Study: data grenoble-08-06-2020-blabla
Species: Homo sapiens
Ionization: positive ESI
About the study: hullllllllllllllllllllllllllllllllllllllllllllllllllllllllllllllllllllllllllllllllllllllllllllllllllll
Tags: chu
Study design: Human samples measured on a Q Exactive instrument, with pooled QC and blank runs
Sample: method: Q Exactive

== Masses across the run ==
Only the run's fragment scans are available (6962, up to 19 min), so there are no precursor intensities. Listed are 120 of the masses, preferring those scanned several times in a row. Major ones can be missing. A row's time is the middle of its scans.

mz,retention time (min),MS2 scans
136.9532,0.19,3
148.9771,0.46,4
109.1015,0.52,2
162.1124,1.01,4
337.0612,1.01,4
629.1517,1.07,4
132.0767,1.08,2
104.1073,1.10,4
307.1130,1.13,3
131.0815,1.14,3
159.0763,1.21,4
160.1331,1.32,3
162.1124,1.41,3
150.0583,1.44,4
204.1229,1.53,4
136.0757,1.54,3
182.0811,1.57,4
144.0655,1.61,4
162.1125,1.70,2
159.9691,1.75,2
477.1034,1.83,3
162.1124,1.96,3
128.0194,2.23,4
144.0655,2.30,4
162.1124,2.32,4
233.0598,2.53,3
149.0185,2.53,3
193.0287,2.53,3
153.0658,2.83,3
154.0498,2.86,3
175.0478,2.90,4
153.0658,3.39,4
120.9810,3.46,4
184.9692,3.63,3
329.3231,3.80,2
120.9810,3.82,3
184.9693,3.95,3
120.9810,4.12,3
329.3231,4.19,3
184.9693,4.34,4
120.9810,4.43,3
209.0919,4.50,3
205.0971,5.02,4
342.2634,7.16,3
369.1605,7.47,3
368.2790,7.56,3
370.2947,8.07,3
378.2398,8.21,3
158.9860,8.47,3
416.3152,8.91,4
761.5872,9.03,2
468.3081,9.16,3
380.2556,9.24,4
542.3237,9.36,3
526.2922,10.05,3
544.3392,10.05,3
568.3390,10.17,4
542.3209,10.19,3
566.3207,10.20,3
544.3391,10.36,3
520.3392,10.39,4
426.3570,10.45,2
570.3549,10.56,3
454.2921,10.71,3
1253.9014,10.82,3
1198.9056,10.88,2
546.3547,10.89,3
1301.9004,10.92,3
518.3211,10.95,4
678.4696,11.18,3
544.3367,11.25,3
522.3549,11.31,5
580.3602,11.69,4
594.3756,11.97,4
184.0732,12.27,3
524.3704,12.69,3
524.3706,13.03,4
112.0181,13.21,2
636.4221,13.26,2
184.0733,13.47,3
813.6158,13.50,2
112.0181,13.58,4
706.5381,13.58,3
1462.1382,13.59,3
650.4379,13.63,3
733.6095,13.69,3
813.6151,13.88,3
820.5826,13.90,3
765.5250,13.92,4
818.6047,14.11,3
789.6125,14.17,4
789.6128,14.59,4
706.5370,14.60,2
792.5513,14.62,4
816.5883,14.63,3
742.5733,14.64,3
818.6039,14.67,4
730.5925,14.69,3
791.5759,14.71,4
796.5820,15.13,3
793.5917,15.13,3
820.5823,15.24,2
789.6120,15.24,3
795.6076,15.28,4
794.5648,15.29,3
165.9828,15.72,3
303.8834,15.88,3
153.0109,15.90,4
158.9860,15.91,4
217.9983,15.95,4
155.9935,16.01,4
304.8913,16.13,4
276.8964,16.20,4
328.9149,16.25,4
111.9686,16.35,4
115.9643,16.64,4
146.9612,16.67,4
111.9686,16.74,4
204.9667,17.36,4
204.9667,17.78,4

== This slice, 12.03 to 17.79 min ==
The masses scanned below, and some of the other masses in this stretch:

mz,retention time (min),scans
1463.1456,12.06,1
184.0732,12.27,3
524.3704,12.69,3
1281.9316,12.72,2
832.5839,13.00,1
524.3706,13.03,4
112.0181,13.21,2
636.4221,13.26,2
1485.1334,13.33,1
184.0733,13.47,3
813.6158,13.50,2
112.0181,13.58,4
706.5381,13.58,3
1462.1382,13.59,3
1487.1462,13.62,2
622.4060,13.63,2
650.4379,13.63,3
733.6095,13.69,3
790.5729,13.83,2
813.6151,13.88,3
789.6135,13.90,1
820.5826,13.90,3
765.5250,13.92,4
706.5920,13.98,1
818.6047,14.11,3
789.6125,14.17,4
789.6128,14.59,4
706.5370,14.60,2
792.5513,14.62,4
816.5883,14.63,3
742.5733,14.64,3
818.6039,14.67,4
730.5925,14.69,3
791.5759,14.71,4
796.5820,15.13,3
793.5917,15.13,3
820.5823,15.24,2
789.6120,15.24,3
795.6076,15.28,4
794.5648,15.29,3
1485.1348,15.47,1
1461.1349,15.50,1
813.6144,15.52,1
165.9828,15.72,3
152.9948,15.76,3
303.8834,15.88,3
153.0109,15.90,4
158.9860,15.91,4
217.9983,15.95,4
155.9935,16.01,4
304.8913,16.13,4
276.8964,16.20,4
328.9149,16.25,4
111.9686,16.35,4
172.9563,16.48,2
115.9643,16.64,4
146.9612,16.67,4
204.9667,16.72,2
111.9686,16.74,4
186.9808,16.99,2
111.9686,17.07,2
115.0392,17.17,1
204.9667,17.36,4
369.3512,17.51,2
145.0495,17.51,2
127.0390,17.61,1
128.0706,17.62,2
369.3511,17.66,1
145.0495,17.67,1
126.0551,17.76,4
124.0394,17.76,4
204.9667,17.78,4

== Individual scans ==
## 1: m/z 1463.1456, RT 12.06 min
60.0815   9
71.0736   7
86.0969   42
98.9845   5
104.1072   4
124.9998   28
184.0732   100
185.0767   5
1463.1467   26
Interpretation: Low-mass fragments fit 86.0969 C5H12N+, 60.0815 C3H10N+.

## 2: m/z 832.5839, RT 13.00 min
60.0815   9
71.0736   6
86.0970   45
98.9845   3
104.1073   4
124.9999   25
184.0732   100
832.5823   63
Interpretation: Low-mass fragments fit 86.0970 C5H12N+, 60.0815 C3H10N+.

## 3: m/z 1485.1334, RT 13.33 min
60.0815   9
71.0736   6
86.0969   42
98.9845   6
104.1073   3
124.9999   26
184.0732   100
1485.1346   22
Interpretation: Low-mass fragments fit 86.0969 C5H12N+, 60.0815 C3H10N+.

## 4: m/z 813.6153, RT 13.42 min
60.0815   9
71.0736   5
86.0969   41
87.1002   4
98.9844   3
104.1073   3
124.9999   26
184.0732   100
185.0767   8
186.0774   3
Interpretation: Low-mass fragments fit 86.0969 C5H12N+, 60.0815 C3H10N+.

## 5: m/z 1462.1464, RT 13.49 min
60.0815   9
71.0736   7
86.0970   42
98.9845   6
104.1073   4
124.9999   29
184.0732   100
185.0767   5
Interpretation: Likely the lipid PE O-35:0 (C40H82NO7P, [2M+Na]+). Another ion of the same compound would help confirm this. Estimated probability 0.80.
Peaks: 60.0815 C3H10N+; 86.0970 C5H12N+

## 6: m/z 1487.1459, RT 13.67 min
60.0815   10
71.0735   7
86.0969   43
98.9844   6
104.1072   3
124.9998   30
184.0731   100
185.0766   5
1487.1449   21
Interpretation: Low-mass fragments fit 86.0969 C5H12N+, 60.0815 C3H10N+.

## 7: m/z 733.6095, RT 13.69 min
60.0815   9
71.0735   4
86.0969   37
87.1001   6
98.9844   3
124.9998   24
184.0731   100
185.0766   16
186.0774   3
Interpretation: Low-mass fragments fit 86.0969 C5H12N+, 60.0815 C3H10N+.

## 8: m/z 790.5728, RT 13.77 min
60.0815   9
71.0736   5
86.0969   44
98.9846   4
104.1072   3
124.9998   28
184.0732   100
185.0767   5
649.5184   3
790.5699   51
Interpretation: Tentative composition C44H82NNaO7P+. Another ion of the same compound would help confirm this. Estimated probability 0.83.
Peaks: 60.0815 C3H10N+; 86.0969 C5H12N+; 790.5699 C44H82NNaO7P+ precursor

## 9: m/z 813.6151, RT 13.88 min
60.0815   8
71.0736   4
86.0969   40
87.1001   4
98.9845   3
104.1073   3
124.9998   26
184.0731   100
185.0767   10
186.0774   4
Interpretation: Low-mass fragments fit 86.0969 C5H12N+, 60.0815 C3H10N+.

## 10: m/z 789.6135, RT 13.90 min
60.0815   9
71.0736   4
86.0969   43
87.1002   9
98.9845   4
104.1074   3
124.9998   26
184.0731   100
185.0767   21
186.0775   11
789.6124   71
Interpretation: Low-mass fragments fit 86.0969 C5H12N+, 60.0815 C3H10N+.

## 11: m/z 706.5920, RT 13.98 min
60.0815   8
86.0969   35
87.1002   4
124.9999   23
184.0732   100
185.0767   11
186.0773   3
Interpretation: Low-mass fragments fit 86.0969 C5H12N+, 60.0815 C3H10N+.

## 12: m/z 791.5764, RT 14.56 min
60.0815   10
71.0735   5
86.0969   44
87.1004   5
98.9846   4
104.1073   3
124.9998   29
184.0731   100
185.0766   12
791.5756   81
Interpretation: Likely the lipid PC O-38:7 (C46H80NO7P, [M+H]+). The selected precursor is its M+1 isotope peak. Estimated probability 0.88.

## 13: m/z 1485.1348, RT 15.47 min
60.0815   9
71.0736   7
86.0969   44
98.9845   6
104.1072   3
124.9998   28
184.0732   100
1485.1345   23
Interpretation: Low-mass fragments fit 86.0969 C5H12N+, 60.0815 C3H10N+.

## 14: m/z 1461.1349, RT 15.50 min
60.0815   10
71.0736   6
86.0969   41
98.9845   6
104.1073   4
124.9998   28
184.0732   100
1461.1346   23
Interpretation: Low-mass fragments fit 86.0969 C5H12N+, 60.0815 C3H10N+.

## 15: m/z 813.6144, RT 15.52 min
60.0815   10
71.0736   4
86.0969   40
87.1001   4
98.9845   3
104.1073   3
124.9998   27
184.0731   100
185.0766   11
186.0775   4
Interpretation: Tentative composition C45H86N2O8P+. Another ion of the same compound would help confirm this. Estimated probability 0.64.
Peaks: 60.0815 C3H10N+; 86.0969 C5H12N+; 124.9998 C2H6O4P+; 184.0731 C5H15NO4P+

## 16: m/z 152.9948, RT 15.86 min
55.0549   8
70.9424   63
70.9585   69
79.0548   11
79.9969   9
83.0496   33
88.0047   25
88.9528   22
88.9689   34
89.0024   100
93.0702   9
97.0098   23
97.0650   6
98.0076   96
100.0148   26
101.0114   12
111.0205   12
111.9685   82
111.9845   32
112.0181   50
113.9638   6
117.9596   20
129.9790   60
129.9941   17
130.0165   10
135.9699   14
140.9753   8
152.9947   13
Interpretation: Reads as inorganic or metal-containing ion. This scan alone may not settle the call. Estimated probability 0.78.

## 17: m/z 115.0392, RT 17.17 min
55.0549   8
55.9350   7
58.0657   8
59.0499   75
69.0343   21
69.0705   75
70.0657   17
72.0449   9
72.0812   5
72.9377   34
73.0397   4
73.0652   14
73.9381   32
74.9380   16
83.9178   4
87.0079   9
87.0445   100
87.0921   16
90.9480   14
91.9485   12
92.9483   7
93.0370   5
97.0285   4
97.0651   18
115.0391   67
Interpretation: Losses from the precursor: CO to 87.0445, CH2O2 to 69.0343. Low-mass fragments fit 87.0445 C4H7O2+, 87.0079 C3H3O3+, 69.0343 C4H5O+, 59.0499 C3H7O+, 55.0549 C4H7+.

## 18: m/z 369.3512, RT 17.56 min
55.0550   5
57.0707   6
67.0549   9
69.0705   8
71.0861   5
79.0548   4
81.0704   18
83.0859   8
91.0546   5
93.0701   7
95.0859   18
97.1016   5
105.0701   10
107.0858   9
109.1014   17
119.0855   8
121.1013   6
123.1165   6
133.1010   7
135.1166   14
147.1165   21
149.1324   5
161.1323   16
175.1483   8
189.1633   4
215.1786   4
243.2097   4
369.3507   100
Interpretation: Ion formula C27H45+; adduct and structure open. Estimated probability 1.00. Class: Steroids and steroid derivatives.
Candidates, with the chance of each: 18% Cholestan-3-One, CC(C)CCCC(C)C1CCC2C3CCC4CC(=O)CCC4(C)C3CCC12C as [M+H-H2O]+; 7% 5-beta-cholestan-3-beta,6-beta-diol, CC(C)CCCC(C)C1CCC2C3CC(O)C4CC(O)CCC4(C)C3CCC12C as [M+H-2H2O]+; 6% 5beta-cholestane-3alpha,7alpha-diol, CC(C)CCCC(C)C1CCC2C3C(O)CC4CC(O)CCC4(C)C3CCC12C as [M+H-2H2O]+; 6% 5alpha-Hydroxycholesterol, CC(C)CCCC(C)C1CCC2C3CCC4(O)CC(O)CCC4(C)C3CCC12C as [M+H-2H2O]+; 5% CC(C)CCCC(C)C1CCC2C3CCC4CC(O)CC(O)C4(C)C3CCC12C as [M+H-2H2O]+; 58% not listed
Peaks: 55.0550 C4H7+; 57.0707 C4H9+; 67.0549 C5H7+; 69.0705 C5H9+; 71.0861 C5H11+; 79.0548 C6H7+; 81.0704 C6H9+; 83.0859 C6H11+; 91.0546 C7H7+; 93.0701 C7H9+; 95.0859 C7H11+; 97.1016 C7H13+; 105.0701 C8H9+; 107.0858 C8H11+; 109.1014 C8H13+; 119.0855 C9H11+; 121.1013 C9H13+; 123.1165 C9H15+; 133.1010 C10H13+; 135.1166 C10H15+; 147.1165 C11H15+; 149.1324 C11H17+; 161.1323 C12H17+; 175.1483 C13H19+; 189.1633 C14H21+; 369.3507 C27H45+ precursor

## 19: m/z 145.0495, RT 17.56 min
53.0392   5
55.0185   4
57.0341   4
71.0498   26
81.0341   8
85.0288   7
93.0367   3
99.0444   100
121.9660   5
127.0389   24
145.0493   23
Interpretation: Ion formula C6H9O4+; adduct and structure open. Estimated probability 1.00.
Peaks: 53.0392 C4H5+; 55.0185 C3H3O+; 71.0498 C4H7O+; 81.0341 C5H5O+; 85.0288 C4H5O2+; 99.0444 C5H7O2+; 127.0389 C6H7O3+; 145.0493 C6H9O4+ precursor

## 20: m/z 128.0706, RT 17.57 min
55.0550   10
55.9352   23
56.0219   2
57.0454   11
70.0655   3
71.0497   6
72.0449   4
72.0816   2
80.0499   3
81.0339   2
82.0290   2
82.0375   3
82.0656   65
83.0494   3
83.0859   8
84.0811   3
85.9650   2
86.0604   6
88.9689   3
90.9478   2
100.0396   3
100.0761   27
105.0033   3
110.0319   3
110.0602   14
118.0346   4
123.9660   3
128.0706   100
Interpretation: Ion formula C6H10NO2+; adduct and structure open. Estimated probability 1.00. Class: Carboxylic acids and derivatives.
Peaks: 55.0550 C4H7+; 70.0655 C4H8N+; 71.0497 C4H7O+; 72.0449 C3H6NO+; 80.0499 C5H6N+; 82.0656 C5H8N+; 83.0494 C5H7O+; 84.0811 C5H10N+; 86.0604 C4H8NO+; 100.0396 C4H6NO2+; 100.0761 C5H10NO+; 110.0602 C6H8NO+; 128.0706 C6H10NO2+ precursor

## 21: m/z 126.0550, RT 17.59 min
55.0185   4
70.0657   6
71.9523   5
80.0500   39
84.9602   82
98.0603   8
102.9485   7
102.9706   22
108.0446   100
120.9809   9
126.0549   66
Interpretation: Ion C6H8NO2+, likely [M+H]+ of C6H7NO2; structure open. Estimated probability 0.94. Class: Phenols.
Candidates for C6H7NO2 [M+H]+, with the chance of each: 7% 4-aminobenzene-1,3-diol, Nc1ccc(O)cc1O; 7% 4-Aminocatechol, Nc1ccc(O)c(O)c1; 7% 3-aminobenzene-1,2-diol, Nc1cccc(O)c1O; 5% 2-aminobenzene-1,3-diol, Nc1c(O)cccc1O; 4% aminohydroquinone, Nc1cc(O)ccc1O; 70% not listed
Peaks: 55.0185 C3H3O+; 70.0657 C4H8N+; 80.0500 C5H6N+; 98.0603 C5H8NO+; 108.0446 C6H6NO+; 126.0549 C6H8NO2+ precursor

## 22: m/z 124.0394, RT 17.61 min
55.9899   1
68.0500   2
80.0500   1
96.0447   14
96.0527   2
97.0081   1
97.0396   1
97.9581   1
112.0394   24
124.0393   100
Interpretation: Ion formula C6H6NO2+; adduct and structure open. Estimated probability 0.98.
Candidates for C6H5NO2 [M+H]+, with the chance of each: 5% 5-hydroxypyridine-2-carbaldehyde, O=Cc1ccc(O)cn1; 4% 3-hydroxypyridine-2-carbaldehyde, O=Cc1ncccc1O; 4% 4-oxo-1H-pyridine-2-carbaldehyde, O=Cc1cc(=O)cc[nH]1; 4% [1,3]dioxolo[4,5-b]pyridine, c1cnc2c(c1)OCO2; 83% not listed
Peaks: 68.0500 C4H6N+; 80.0500 C5H6N+; 96.0447 C5H6NO+; 124.0393 C6H6NO2+ precursor

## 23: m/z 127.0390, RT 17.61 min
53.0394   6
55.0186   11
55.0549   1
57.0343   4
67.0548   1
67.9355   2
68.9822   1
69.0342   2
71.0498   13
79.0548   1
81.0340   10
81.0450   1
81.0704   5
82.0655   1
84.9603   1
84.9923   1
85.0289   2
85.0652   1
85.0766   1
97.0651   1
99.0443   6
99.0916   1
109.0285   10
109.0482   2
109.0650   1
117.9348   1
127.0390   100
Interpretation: Ion formula C6H7O3+; adduct and structure open. Estimated probability 1.00.
Peaks: 53.0394 C4H5+; 55.0186 C3H3O+; 55.0549 C4H7+; 57.0343 C3H5O+; 69.0342 C4H5O+; 71.0498 C4H7O+; 81.0340 C5H5O+; 84.9923 C3HO3+; 85.0289 C4H5O2+; 99.0443 C5H7O2+; 109.0285 C6H5O2+; 127.0390 C6H7O3+ precursor

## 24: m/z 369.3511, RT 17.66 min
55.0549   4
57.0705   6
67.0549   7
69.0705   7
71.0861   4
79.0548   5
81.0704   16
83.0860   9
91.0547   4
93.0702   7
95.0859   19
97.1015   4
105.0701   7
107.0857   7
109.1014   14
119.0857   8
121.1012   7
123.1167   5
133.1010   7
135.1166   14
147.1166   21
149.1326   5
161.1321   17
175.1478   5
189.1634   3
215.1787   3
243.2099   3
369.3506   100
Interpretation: Ion formula C27H45+; adduct and structure open. Estimated probability 1.00. Class: Steroids and steroid derivatives.
Candidates, with the chance of each: 18% Cholestan-3-One, CC(C)CCCC(C)C1CCC2C3CCC4CC(=O)CCC4(C)C3CCC12C as [M+H-H2O]+; 7% 5-beta-cholestan-3-beta,6-beta-diol, CC(C)CCCC(C)C1CCC2C3CC(O)C4CC(O)CCC4(C)C3CCC12C as [M+H-2H2O]+; 6% 5beta-cholestane-3alpha,7alpha-diol, CC(C)CCCC(C)C1CCC2C3C(O)CC4CC(O)CCC4(C)C3CCC12C as [M+H-2H2O]+; 6% 5alpha-Hydroxycholesterol, CC(C)CCCC(C)C1CCC2C3CCC4(O)CC(O)CCC4(C)C3CCC12C as [M+H-2H2O]+; 5% CC(C)CCCC(C)C1CCC2C3CCC4CC(O)CC(O)C4(C)C3CCC12C as [M+H-2H2O]+; 58% not listed
Peaks: 55.0549 C4H7+; 57.0705 C4H9+; 67.0549 C5H7+; 69.0705 C5H9+; 71.0861 C5H11+; 79.0548 C6H7+; 81.0704 C6H9+; 83.0860 C6H11+; 91.0547 C7H7+; 93.0702 C7H9+; 95.0859 C7H11+; 97.1015 C7H13+; 105.0701 C8H9+; 107.0857 C8H11+; 109.1014 C8H13+; 119.0857 C9H11+; 121.1012 C9H13+; 123.1167 C9H15+; 133.1010 C10H13+; 135.1166 C10H15+; 147.1166 C11H15+; 149.1326 C11H17+; 161.1321 C12H17+; 175.1478 C13H19+; 189.1634 C14H21+; 369.3506 C27H45+ precursor

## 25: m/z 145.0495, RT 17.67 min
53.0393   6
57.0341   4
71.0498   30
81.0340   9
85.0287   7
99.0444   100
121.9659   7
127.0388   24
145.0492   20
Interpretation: Ion formula C6H9O4+; adduct and structure open. Estimated probability 1.00.
Peaks: 53.0393 C4H5+; 57.0341 C3H5O+; 71.0498 C4H7O+; 81.0340 C5H5O+; 85.0287 C4H5O2+; 99.0444 C5H7O2+; 127.0388 C6H7O3+; 145.0492 C6H9O4+ precursor

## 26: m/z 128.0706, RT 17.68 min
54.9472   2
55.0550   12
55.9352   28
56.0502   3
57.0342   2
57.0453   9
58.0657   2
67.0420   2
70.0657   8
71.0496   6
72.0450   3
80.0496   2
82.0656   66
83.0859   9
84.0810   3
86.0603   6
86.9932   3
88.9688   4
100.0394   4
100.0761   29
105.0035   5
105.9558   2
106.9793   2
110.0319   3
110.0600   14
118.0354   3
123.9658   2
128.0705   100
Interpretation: Ion formula C6H10NO2+; adduct and structure open. Estimated probability 1.00. Class: Carboxylic acids and derivatives.
Peaks: 55.0550 C4H7+; 56.0502 C3H6N+; 70.0657 C4H8N+; 71.0496 C4H7O+; 72.0450 C3H6NO+; 82.0656 C5H8N+; 86.0603 C4H8NO+; 100.0394 C4H6NO2+; 100.0761 C5H10NO+; 110.0600 C6H8NO+; 128.0705 C6H10NO2+ precursor

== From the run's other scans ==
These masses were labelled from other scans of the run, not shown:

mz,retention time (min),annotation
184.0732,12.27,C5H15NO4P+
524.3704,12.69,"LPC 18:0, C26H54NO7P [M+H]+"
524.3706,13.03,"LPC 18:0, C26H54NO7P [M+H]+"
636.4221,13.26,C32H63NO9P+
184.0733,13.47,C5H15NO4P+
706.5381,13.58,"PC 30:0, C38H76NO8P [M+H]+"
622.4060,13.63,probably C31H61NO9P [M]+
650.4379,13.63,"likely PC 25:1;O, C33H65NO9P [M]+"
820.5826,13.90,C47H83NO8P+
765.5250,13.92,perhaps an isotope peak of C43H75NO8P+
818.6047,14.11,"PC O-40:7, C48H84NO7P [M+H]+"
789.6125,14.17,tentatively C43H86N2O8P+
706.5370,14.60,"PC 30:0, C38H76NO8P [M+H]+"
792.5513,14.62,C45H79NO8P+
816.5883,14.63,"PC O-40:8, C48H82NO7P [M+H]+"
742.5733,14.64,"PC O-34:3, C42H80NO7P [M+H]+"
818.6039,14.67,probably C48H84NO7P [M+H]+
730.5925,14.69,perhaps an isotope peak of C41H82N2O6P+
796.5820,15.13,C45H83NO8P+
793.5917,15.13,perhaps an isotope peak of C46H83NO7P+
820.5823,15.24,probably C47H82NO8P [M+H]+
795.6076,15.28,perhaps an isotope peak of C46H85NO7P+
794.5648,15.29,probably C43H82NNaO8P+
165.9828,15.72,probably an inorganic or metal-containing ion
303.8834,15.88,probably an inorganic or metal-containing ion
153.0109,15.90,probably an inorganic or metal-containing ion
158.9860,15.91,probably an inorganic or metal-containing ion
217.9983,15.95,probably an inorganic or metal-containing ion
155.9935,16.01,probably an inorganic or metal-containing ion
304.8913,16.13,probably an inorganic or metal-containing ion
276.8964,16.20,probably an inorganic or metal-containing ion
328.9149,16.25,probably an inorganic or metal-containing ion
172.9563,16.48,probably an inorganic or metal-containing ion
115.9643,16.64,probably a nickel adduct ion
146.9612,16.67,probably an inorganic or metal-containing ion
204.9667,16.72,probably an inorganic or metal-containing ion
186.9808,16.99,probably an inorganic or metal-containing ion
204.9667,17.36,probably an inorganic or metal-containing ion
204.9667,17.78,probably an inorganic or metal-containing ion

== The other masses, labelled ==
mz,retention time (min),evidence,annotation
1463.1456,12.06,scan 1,unknown
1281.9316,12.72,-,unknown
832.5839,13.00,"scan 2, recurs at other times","unknown (perhaps background, or a peak's tail)"
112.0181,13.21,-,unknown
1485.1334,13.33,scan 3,unknown
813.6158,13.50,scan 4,unknown
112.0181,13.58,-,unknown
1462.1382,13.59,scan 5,"likely PE O-35:0, C40H82NO7P [2M+Na]+"
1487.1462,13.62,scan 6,unknown
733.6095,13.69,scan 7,unknown
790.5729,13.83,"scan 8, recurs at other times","tentatively C44H82NNaO7P+ (perhaps background, or a peak's tail)"
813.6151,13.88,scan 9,unknown
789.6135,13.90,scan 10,unknown
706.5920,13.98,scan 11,unknown
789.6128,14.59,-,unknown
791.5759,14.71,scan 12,perhaps an isotope peak of C46H81NO7P+
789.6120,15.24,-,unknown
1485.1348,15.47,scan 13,unknown
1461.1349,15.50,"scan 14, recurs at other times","unknown (perhaps background, or a peak's tail)"
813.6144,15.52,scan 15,tentatively C45H86N2O8P+
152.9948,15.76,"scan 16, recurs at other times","probably an inorganic or metal-containing ion (perhaps background, or a peak's tail)"
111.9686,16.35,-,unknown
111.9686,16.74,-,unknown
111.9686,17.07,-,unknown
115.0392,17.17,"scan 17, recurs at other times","unknown (perhaps background, or a peak's tail)"
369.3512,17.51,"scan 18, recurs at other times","C27H45+ (perhaps background, or a peak's tail)"
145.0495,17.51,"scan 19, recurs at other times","C6H9O4+ (perhaps background, or a peak's tail)"
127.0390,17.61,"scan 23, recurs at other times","C6H7O3+ (perhaps background, or a peak's tail)"
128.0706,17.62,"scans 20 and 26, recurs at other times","C6H10NO2+ (perhaps background, or a peak's tail)"
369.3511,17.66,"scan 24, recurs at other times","C27H45+ (perhaps background, or a peak's tail)"
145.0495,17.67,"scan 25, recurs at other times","C6H9O4+ (perhaps background, or a peak's tail)"
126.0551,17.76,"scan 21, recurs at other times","probably C6H7NO2 [M+H]+ (perhaps background, or a peak's tail)"
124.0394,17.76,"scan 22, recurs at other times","C6H6NO2+ (perhaps background, or a peak's tail)"